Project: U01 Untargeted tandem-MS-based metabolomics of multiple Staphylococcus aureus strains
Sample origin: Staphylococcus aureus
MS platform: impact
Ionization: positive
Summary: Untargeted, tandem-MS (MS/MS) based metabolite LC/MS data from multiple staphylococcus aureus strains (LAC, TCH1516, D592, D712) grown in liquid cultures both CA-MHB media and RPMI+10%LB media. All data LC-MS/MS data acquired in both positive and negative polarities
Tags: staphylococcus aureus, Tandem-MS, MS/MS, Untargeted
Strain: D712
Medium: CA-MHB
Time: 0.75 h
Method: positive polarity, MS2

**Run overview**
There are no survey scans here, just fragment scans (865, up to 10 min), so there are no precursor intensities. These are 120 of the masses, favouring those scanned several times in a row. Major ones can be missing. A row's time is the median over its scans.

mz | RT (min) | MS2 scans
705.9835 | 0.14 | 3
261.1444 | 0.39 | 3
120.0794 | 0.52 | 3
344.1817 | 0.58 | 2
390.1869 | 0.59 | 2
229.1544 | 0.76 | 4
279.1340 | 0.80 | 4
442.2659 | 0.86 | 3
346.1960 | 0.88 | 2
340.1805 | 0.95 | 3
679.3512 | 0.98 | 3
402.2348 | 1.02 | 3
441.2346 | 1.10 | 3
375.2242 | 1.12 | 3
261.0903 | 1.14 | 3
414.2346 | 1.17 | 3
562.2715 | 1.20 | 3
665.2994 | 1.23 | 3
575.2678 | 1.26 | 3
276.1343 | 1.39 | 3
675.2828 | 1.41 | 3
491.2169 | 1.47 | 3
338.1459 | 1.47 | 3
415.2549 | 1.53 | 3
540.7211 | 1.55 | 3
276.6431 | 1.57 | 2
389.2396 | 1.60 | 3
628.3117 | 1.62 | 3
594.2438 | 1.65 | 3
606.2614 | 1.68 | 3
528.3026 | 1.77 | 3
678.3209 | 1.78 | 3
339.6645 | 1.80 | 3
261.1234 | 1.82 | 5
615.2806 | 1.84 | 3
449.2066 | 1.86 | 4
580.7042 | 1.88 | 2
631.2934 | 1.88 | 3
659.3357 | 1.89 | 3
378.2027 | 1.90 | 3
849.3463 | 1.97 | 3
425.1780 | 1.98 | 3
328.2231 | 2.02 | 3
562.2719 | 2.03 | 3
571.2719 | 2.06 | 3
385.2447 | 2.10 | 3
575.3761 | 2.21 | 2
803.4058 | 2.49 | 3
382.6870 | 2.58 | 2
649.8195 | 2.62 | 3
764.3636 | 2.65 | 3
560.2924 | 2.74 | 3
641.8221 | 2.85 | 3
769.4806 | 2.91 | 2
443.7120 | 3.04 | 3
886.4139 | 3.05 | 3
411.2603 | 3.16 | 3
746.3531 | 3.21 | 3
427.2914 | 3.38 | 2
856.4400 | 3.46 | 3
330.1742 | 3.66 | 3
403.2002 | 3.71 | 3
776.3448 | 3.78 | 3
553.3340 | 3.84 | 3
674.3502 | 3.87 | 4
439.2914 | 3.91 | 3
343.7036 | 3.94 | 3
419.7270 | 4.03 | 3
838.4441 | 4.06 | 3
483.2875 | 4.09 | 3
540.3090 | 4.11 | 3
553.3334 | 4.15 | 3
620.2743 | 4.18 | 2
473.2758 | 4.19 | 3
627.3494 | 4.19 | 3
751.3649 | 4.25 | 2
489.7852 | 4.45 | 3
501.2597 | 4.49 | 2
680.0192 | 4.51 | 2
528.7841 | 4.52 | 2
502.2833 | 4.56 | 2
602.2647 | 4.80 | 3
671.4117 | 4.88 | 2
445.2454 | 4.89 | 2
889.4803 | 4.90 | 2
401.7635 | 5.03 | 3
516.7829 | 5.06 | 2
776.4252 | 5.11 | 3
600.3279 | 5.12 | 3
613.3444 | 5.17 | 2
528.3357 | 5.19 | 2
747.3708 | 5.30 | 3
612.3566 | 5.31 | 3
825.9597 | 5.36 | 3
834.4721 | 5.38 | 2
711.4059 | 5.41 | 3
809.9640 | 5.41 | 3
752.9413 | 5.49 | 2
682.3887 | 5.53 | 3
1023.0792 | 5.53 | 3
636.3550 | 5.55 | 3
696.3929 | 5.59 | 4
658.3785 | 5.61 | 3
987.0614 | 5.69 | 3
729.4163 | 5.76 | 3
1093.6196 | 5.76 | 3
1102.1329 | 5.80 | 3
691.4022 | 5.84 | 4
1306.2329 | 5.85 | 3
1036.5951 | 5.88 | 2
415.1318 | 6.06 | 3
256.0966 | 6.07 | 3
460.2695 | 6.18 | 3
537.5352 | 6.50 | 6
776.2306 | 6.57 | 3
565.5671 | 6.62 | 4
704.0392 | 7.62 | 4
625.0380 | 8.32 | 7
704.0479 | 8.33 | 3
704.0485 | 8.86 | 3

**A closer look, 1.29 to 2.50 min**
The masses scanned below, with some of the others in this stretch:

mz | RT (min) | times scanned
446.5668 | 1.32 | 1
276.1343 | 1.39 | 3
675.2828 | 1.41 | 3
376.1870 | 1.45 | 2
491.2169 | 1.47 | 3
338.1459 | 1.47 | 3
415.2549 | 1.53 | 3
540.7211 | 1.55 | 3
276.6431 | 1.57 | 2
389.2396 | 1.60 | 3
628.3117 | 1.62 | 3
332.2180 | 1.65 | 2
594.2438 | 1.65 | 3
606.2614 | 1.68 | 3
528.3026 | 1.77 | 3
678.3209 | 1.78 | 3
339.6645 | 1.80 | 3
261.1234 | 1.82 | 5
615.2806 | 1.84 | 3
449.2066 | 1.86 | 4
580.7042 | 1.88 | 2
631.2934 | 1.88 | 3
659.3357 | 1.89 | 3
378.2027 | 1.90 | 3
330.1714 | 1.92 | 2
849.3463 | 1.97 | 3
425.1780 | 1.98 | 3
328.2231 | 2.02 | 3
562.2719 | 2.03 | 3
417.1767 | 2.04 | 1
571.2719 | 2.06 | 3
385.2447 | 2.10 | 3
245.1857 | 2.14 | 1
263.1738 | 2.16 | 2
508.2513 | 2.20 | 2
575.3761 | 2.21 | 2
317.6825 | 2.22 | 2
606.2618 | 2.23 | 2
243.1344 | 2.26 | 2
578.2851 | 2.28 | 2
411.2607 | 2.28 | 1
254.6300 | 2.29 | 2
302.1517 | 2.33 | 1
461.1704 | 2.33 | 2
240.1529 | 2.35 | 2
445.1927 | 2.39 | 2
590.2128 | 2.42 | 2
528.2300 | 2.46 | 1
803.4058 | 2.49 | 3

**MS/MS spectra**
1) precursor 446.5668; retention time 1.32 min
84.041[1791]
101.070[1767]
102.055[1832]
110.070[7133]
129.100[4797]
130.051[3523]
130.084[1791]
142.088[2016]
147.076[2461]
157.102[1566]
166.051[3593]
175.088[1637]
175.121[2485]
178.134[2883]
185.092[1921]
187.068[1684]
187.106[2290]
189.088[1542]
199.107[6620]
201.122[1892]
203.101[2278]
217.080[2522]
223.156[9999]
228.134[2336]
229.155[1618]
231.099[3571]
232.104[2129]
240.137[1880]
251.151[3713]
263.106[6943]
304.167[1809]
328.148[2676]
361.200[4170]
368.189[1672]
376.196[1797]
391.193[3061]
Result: Fragments with one fitting formula: 102.055 C4H8NO2+, 101.070 C4H9N2O+. Formula: undetermined. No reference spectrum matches.

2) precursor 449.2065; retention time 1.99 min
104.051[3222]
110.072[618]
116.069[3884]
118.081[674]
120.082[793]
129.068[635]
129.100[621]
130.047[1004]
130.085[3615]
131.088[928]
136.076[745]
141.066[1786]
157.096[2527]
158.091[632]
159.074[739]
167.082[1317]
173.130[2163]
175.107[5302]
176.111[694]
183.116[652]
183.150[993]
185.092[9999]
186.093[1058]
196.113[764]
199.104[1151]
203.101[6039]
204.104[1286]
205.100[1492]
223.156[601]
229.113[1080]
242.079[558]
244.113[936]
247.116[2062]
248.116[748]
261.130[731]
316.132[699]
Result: Tentatively CSCCC(NC(=O)C(NC(=O)C(N)C(C)O)C(C)O)C(=O)N1CCCC1C(=O)O or a related isomer (C18H32N4O7S, [M+H]+).
Annotated peaks: 104.051 C4H10NS+ | 110.072 C5H8N3+ | 116.069 C5H10NO2+ | 120.082 C5H14NS+ | 129.068 C10H9+ | 130.085 C6H12NO2+ | 136.076 C8H10NO+ | 141.066 C6H9N2O2+ | 157.096 C7H13N2O2+ | 158.091 C6H12N3O2+ | 167.082 C8H11N2O2+ | 175.107 C7H15N2O3+ | 183.116 C14H15+ | 183.150 C10H19N2O+ | 185.092 C8H13N2O3+ | 199.104 C4H15N4O5+ | 203.101 C8H15N2O4+ | 223.156 C8H23N4OS+ | 229.113 C5H17N4O6+ | 247.116 C11H19O6+ | 316.132 C13H22N3O4S+

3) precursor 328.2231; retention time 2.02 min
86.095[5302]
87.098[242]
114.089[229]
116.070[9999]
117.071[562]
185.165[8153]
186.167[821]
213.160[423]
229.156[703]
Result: C16H30N3O4+; most likely C16H29N3O4 as [M+H]+. No structure assigned. Likely class: Carboxylic acids and derivatives.
Annotated peaks: 86.095 C5H12N+ | 116.070 C5H10NO2+ | 185.165 C10H21N2O+ | 213.160 C11H21N2O2+
Structure candidates for C16H29N3O4 [M+H]+, most likely first: Ile-Val-Pro, CCC(C)C(N)C(=O)NC(C(=O)N1CCCC1C(=O)O)C(C)C (0.10) | Val-Ile-Pro, CCC(C)C(NC(=O)C(N)C(C)C)C(=O)N1CCCC1C(=O)O (0.08) | Leu-Val-Pro, CC(C)CC(N)C(=O)NC(C(=O)N1CCCC1C(=O)O)C(C)C (0.06) | Val-Leu-Pro, CC(C)CC(NC(=O)C(N)C(C)C)C(=O)N1CCCC1C(=O)O (0.04) | not listed (0.72)

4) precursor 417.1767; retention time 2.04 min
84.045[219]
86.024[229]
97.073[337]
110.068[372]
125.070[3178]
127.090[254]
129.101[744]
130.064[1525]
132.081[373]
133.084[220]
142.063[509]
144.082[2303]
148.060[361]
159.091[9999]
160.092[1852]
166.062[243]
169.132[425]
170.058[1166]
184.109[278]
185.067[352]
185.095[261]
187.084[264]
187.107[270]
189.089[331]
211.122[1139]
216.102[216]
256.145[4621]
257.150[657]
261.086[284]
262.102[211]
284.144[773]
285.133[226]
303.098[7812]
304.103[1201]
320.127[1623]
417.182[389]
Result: Likely O=C(O)CC(NC(=O)C(Cc1c[nH]c2ccccc12)NC(=O)C1CCCN1)C(=O)O or a close isomer (C20H24N4O6, [M+H]+).
Annotated peaks: 125.070 C6H9N2O+ | 129.101 C6H13N2O+ | 130.064 C9H8N+ | 142.063 C10H8N+ | 159.091 C10H11N2+ | 169.132 C9H17N2O+ | 170.058 C11H8NO+ | 211.122 C14H15N2+ | 303.098 C15H15N2O5+

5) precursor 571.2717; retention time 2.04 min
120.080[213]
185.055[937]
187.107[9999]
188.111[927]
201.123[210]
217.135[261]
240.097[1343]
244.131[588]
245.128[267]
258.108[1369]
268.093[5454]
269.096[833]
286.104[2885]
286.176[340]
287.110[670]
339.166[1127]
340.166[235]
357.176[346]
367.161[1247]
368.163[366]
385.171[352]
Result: C24H39N6O10+; most likely C24H38N6O10 as [M+H]+. No structure assigned.
Annotated peaks: 187.107 C8H15N2O3+ | 240.097 C10H14N3O4+ | 258.108 C10H16N3O5+

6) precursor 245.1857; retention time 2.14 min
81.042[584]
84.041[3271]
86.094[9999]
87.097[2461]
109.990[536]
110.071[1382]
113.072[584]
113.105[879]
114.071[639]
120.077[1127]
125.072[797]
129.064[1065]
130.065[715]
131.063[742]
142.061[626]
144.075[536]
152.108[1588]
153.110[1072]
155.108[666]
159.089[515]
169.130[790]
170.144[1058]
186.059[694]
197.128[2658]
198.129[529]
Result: Ion formula probably C12H25N2O3+. Much of the strong signal is not assigned to this ion.

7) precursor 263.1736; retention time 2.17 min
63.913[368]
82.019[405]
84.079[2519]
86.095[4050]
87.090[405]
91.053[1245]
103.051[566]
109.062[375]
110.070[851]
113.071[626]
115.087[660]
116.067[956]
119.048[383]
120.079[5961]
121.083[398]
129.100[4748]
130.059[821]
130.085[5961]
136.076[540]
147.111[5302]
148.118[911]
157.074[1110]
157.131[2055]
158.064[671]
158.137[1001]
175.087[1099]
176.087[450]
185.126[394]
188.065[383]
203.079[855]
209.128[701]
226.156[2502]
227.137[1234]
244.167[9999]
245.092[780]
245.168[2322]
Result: Fragments with one fitting formula: 147.111 C6H15N2O2+, 115.087 C5H11N2O+, 113.071 C5H9N2O+, 86.095 C5H12N+, 84.079 C5H10N+. Often a marker: 86.095 (leucine or isoleucine immonium), 84.079 (lysine or pipecolate immonium); isomers are possible. Formula: undetermined. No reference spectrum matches.

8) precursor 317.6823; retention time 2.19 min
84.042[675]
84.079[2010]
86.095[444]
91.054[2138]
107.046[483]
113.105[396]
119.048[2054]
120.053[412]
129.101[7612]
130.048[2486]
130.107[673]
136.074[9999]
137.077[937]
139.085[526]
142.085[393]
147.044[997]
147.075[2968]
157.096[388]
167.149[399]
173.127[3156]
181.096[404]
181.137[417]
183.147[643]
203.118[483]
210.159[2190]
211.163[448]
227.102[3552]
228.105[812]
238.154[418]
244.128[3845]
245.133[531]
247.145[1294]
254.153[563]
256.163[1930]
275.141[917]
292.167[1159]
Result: Fragments with one fitting formula: 91.054 C7H7+. Often a marker: 91.054 (benzyl or tropylium); isomers are possible. Formula: undetermined. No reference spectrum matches.

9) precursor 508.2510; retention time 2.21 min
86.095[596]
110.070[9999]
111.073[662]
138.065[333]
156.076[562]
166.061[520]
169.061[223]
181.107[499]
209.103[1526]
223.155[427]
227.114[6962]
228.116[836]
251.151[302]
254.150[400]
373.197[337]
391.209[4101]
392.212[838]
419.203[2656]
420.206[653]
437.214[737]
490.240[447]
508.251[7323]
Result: C22H34N7O7+; most likely C22H33N7O7 as [M+H]+. No structure assigned.
Annotated peaks: 86.095 C5H12N+ | 110.070 C5H8N3+ | 156.076 C6H10N3O2+ | 166.061 C7H8N3O2+ | 209.103 C9H13N4O2+ | 227.114 C9H15N4O3+ | 419.203 C19H27N6O5+ (loss of C3H7NO2) | 437.214 C19H29N6O6+ (loss of C3H5NO) | 490.240 C22H32N7O6+ (loss of H2O) | 508.251 C22H34N7O7+ precursor
Structure candidates for C22H33N7O7 [M+H]+, most likely first: CC(C)CC(NC(=O)CNC(=O)C1CCC(=O)N1)C(=O)NC(Cc1cnc[nH]1)C(=O)NC(C)C(=O)O (in silico) (0.12) | CCC(C)C(NC(=O)CNC(=O)C1CCC(=O)N1)C(=O)NC(Cc1cnc[nH]1)C(=O)NC(C)C(=O)O (in silico) (0.07) | not listed (0.81)

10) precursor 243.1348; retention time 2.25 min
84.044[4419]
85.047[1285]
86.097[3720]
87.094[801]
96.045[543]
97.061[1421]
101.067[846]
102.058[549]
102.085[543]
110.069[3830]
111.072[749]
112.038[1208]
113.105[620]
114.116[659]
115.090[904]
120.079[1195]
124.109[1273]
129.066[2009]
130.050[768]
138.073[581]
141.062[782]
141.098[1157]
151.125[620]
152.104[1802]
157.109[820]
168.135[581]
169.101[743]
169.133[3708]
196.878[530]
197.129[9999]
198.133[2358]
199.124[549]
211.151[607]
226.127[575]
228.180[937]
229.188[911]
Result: C11H19N2O4+; most likely C11H18N2O4 as [M+H]+. No structure assigned.

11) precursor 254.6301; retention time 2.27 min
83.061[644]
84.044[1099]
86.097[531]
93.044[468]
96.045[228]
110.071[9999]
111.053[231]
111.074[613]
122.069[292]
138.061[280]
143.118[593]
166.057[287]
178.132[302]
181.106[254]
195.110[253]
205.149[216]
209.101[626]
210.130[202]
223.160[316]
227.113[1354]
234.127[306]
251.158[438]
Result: Formula: undetermined. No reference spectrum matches.

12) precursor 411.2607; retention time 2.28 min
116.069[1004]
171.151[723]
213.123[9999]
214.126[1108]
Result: Likely CC(C)C(N)C(=O)NC(C(=O)N1CCCC1C(=O)N1CCCC1C(=O)O)C(C)C or a close isomer (C20H34N4O5, [M+H]+).
Annotated peaks: 116.069 C5H10NO2+ | 213.123 C10H17N2O3+

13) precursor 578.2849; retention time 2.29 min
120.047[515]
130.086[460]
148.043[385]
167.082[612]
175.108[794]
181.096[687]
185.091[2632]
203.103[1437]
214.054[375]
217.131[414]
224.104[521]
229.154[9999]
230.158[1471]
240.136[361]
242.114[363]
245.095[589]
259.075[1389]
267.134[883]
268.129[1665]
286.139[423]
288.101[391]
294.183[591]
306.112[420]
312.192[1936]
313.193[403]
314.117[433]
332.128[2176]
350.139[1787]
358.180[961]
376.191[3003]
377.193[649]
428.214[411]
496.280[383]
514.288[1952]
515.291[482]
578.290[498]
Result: C24H44N5O9S+; most likely C24H43N5O9S as [M+H]+. No structure assigned.
Annotated peaks: 120.047 C4H10NOS+ | 130.086 C6H12NO2+ | 167.082 C8H11N2O2+ | 175.108 C7H15N2O3+ | 181.096 C9H13N2O2+ | 185.091 C8H13N2O3+ | 203.103 C8H15N2O4+ | 217.131 C13H17N2O+ | 229.154 C11H21N2O3+ | 332.128 C13H22N3O5S+ | 350.139 C13H24N3O6S+

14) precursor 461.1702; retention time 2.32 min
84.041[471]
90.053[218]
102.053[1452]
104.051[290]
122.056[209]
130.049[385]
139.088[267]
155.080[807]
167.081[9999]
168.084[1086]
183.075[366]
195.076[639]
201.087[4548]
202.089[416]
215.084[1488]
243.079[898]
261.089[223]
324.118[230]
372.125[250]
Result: Ion formula probably C18H29N4O8S+.
Annotated peaks: 155.080 C7H11N2O2+ | 167.081 C8H11N2O2+ | 195.076 C9H11N2O3+ | 201.087 C8H13N2O4+

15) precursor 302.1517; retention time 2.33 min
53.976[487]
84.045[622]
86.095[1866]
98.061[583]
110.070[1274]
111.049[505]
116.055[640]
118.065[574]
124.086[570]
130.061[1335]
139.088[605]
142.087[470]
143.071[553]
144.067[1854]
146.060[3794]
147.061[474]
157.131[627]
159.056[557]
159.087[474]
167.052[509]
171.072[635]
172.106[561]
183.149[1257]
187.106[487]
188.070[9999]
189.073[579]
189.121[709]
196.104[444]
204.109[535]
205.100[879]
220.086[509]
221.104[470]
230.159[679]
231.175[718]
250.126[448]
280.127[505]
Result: Ion formula probably C16H20N3O3+. This scan alone may not settle the call.
Annotated peaks: 86.095 C5H12N+ | 110.070 C5H8N3+ | 118.065 C8H8N+ | 124.086 C6H10N3+ | 130.061 C4H8N3O2+ | 143.071 C7H11O3+ | 146.060 C9H8NO+ | 172.106 C7H14N3O2+ | 187.106 C8H15N2O3+ | 188.070 C11H10NO2+ | 220.086 C14H10N3+

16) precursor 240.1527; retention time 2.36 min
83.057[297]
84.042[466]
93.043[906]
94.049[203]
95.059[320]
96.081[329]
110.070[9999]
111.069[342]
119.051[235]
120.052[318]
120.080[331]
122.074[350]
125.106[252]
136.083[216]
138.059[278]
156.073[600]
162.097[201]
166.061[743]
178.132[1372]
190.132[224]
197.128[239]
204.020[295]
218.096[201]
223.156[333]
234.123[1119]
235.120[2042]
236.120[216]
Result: Candidate ion formulas, none certain: C12H22N3S+ 0.20. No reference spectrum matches.

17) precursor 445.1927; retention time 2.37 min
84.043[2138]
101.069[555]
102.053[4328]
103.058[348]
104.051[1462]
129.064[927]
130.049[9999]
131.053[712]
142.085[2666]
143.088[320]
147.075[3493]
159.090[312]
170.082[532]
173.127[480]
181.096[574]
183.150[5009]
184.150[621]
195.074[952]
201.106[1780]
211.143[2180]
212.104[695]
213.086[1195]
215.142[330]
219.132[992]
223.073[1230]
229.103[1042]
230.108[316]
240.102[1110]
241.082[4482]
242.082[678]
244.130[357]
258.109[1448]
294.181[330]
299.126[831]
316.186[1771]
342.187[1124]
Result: Fragments with one fitting formula: 147.075 C5H11N2O3+, 101.069 C4H9N2O+. Candidate ion formulas, none certain: C18H29N4O9+ 0.08. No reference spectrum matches.

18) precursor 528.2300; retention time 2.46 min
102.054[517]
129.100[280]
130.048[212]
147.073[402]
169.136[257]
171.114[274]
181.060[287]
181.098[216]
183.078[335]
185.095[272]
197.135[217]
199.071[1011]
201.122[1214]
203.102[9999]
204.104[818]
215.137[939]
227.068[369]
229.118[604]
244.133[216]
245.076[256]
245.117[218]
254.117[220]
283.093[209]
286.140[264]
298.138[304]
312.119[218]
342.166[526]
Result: Ion formula probably C22H34N5O10+.
Annotated peaks: 102.054 C4H8NO2+ | 199.071 C8H11N2O4+ | 201.122 C9H17N2O3+ | 203.102 C8H15N2O4+ | 215.137 C10H19N2O3+ | 229.118 C10H17N2O4+

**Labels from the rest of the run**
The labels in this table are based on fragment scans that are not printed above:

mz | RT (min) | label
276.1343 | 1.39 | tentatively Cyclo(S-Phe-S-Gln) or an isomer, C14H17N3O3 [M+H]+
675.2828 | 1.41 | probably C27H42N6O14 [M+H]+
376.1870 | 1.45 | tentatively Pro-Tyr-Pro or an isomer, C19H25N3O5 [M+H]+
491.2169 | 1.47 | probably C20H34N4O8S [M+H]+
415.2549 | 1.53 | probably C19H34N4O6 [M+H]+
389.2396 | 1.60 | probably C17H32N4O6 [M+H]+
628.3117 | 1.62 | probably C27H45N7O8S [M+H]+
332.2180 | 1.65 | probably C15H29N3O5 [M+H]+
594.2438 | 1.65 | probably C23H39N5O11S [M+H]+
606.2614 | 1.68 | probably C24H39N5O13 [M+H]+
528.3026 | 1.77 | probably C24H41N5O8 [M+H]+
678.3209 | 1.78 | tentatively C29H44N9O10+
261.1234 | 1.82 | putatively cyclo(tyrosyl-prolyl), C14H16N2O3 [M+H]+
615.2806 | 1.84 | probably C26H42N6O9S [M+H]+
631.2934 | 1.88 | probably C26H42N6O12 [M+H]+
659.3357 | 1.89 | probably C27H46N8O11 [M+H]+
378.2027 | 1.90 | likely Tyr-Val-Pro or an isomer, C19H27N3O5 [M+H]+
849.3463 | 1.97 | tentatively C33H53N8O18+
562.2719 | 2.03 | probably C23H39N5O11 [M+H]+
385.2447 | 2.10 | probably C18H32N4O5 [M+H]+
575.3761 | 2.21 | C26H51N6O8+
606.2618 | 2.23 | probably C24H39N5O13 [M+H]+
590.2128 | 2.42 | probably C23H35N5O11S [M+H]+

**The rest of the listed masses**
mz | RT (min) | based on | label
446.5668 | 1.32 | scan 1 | not assigned
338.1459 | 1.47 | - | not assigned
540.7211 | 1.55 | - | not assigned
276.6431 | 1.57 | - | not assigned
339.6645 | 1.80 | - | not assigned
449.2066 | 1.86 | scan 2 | tentatively CSCCC(NC(=O)C(NC(=O)C(N)C(C)O)C(C)O)C(=O)N1CCCC1C(=O)O or an isomer, C18H32N4O7S [M+H]+
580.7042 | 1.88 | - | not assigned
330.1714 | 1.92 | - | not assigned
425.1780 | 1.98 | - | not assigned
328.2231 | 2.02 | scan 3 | probably C16H29N3O4 [M+H]+
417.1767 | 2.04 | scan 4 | likely O=C(O)CC(NC(=O)C(Cc1c[nH]c2ccccc12)NC(=O)C1CCCN1)C(=O)O or an isomer, C20H24N4O6 [M+H]+
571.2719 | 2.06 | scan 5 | probably C24H38N6O10 [M+H]+
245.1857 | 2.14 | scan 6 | tentatively C12H25N2O3+ (the spectrum may be mixed)
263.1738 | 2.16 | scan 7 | not assigned
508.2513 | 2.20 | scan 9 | probably C22H33N7O7 [M+H]+
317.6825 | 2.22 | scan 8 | not assigned
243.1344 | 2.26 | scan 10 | probably C11H18N2O4 [M+H]+
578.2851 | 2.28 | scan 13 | probably C24H43N5O9S [M+H]+
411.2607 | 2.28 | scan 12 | likely CC(C)C(N)C(=O)NC(C(=O)N1CCCC1C(=O)N1CCCC1C(=O)O)C(C)C or an isomer, C20H34N4O5 [M+H]+
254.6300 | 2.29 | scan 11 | not assigned
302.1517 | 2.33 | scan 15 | tentatively C16H20N3O3+
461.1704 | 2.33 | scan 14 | tentatively C18H29N4O8S+
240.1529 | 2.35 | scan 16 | not assigned
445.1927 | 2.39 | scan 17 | not assigned
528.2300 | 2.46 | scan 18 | tentatively C22H34N5O10+
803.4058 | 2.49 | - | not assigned